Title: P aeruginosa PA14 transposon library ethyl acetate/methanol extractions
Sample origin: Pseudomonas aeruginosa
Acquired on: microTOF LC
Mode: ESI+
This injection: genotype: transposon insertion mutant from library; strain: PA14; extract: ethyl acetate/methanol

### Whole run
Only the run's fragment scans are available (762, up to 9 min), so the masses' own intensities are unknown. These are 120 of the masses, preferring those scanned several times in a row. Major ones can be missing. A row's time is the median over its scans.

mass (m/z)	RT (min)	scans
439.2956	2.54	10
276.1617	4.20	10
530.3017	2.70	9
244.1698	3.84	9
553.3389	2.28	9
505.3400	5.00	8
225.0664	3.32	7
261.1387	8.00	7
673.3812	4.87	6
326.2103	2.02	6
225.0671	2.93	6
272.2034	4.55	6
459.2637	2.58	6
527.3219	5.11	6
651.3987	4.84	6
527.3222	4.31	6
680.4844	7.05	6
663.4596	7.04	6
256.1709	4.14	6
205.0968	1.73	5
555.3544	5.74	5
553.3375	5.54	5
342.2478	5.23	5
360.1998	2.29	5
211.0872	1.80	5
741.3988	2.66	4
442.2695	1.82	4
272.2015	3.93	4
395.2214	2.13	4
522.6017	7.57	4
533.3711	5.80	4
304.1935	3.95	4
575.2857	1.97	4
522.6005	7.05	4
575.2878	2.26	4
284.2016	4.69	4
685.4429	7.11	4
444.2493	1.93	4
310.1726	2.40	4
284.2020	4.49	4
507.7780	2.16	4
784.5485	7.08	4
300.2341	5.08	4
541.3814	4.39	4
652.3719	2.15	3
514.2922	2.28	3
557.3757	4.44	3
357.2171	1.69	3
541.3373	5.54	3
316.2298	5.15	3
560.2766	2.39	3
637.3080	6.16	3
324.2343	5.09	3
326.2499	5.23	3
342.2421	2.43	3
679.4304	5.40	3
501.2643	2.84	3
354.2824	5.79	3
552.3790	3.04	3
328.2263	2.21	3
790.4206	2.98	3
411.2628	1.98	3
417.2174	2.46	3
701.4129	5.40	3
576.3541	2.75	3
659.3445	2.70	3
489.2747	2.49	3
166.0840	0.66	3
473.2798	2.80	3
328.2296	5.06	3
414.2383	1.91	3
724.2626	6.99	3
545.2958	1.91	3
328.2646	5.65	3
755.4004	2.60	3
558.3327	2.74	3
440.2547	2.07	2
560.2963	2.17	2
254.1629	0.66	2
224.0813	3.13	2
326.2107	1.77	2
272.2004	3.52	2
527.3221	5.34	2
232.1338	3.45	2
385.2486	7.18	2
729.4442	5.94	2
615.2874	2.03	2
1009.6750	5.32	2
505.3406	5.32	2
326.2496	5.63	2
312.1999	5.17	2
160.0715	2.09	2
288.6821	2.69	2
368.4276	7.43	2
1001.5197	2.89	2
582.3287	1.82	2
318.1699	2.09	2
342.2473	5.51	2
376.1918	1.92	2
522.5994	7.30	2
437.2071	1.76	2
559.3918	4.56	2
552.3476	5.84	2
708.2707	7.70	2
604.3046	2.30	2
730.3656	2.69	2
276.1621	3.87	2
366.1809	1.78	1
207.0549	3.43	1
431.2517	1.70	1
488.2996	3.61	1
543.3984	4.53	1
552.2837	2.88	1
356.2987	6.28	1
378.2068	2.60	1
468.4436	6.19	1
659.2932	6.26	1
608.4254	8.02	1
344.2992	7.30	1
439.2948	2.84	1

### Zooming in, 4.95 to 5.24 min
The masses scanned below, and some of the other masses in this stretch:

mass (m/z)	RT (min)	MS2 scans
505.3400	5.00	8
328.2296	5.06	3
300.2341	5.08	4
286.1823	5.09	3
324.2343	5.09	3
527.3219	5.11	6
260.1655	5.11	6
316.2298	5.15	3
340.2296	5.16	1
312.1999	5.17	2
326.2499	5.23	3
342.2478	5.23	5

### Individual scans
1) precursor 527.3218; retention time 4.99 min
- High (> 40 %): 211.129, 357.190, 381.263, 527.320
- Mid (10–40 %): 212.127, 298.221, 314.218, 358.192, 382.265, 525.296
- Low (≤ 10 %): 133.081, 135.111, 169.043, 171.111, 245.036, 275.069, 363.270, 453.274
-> Likely Rha-C10-C10, CCCCCCCC(CC(=O)O)OC(=O)CC(CCCCCCC)OC1OC(C)C(O)C(O)C1O or a close isomer (C26H48O9, [M+Na]+). Confidence 0.75. Class: Fatty Acyls.
Fragment ions:
- m/z 211.129 C10H20NaO3+
- m/z 527.320 precursor

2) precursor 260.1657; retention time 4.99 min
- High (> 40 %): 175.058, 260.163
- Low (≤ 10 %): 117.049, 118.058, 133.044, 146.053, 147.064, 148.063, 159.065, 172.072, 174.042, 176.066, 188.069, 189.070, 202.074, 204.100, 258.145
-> Best ion formula, uncertain: C16H22NO2+.

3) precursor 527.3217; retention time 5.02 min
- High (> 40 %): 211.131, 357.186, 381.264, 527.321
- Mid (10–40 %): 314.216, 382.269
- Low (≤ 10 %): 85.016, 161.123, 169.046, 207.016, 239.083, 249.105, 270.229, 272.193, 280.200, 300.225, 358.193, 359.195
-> Likely Rha-C10-C10, CCCCCCCC(CC(=O)O)OC(=O)CC(CCCCCCC)OC1OC(C)C(O)C(O)C1O or a close isomer (C26H48O9, [M+Na]+). Confidence 0.78. Class: Fatty Acyls.
Fragment ions:
- m/z 169.046 C6H10NaO4+
- m/z 207.016 C6H7O8+
- m/z 357.186 C16H30NaO7+
- m/z 527.321 precursor

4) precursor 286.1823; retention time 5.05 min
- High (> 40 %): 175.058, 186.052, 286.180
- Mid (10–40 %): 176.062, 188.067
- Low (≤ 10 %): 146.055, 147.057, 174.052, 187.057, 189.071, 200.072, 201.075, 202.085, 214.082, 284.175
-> Probably not a sample metabolite as such: calcium adduct ion, CaC15H29NNa+. Confidence 0.79.

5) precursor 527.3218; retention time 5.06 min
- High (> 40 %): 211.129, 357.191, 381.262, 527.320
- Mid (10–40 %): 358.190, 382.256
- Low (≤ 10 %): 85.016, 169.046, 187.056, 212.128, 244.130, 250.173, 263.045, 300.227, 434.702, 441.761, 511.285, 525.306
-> Likely Rha-C10-C10, CCCCCCCC(CC(=O)O)OC(=O)CC(CCCCCCC)OC1OC(C)C(O)C(O)C1O or a close isomer (C26H48O9, [M+Na]+). Confidence 0.76.
Fragment ions:
- m/z 169.046 C6H10NaO4+
- m/z 211.129 C10H20NaO3+
- m/z 381.262 C20H38NaO5+
- m/z 511.285 C25H44NaO9+
- m/z 527.320 precursor

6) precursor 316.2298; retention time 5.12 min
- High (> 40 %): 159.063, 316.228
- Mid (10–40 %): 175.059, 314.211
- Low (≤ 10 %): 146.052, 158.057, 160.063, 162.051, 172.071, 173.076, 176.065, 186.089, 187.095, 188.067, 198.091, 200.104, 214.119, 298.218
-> Best ion formula, uncertain: C20H30NO2+. This scan alone may not settle the call.

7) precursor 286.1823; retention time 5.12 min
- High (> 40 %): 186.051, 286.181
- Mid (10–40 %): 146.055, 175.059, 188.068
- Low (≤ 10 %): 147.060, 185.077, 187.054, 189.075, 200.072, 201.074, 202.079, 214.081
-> Probably not a sample metabolite as such: calcium adduct ion, CaC15H29NNa+. Confidence 0.79.

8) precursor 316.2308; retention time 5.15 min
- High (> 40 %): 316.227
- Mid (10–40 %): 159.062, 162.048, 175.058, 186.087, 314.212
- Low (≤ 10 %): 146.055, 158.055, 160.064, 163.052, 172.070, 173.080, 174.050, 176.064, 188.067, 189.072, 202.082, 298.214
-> Best ion formula, uncertain: C20H30NO2+. This scan alone may not settle the call.

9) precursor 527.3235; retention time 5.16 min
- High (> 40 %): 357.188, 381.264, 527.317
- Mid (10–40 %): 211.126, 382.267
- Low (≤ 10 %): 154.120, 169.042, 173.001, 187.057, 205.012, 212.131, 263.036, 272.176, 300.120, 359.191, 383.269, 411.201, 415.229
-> Likely Rha-C10-C10, CCCCCCCC(CC(=O)O)OC(=O)CC(CCCCCCC)OC1OC(C)C(O)C(O)C1O or a close isomer (C26H48O9, [M+Na]+). Confidence 0.78.
Fragment ions:
- m/z 187.057 C6H12NaO5+
- m/z 411.201 C19H32NaO8+
- m/z 527.317 precursor

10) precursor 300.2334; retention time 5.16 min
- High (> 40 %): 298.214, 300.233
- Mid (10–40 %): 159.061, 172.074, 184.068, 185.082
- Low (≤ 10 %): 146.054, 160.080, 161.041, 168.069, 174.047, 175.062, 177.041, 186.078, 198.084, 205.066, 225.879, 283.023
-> Best ion formula, uncertain: C20H30NO+. This scan alone may not settle the call.

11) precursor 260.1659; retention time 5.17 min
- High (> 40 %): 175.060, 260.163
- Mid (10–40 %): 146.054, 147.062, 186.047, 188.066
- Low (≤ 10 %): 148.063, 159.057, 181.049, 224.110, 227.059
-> Best ion formula, uncertain: C16H22NO2+. Some main peaks are unassigned, so the spectrum may be mixed.

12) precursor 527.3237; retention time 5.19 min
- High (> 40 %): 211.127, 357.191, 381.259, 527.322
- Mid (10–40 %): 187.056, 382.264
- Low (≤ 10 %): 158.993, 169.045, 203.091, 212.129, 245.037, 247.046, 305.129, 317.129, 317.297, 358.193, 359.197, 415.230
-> Ion formula C26H48NaO9+; adduct and structure open. Confidence 1.00. Class: Fatty Acyls.
Fragment ions:
- m/z 158.993 C5H3O6+
- m/z 247.046 C9H11O8+
- m/z 381.259 C20H38NaO5+
- m/z 527.322 precursor

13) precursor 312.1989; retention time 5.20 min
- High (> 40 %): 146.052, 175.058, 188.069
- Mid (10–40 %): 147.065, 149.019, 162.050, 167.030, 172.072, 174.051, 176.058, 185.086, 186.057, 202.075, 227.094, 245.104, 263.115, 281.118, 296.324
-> Best ion formula, uncertain: C20H26NO2+. This scan alone may not settle the call. Some main peaks are unassigned, so the spectrum may be mixed.

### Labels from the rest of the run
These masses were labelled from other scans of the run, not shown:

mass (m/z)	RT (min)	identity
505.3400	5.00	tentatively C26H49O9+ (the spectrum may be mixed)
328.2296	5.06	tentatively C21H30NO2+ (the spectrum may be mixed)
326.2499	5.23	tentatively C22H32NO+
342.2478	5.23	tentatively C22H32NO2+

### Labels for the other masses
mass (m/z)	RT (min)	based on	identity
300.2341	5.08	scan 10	tentatively C20H30NO+
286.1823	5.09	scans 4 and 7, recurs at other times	probably a calcium adduct ion (perhaps background, or a peak's tail)
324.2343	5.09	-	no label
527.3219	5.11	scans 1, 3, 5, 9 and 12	likely Rha-C10-C10 or an isomer, C26H48O9 [M+Na]+
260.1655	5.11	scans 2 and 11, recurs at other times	tentatively C16H22NO2+ (perhaps background, or a peak's tail)
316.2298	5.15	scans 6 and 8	tentatively C20H30NO2+
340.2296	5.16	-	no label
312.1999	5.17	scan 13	tentatively C20H26NO2+ (the spectrum may be mixed)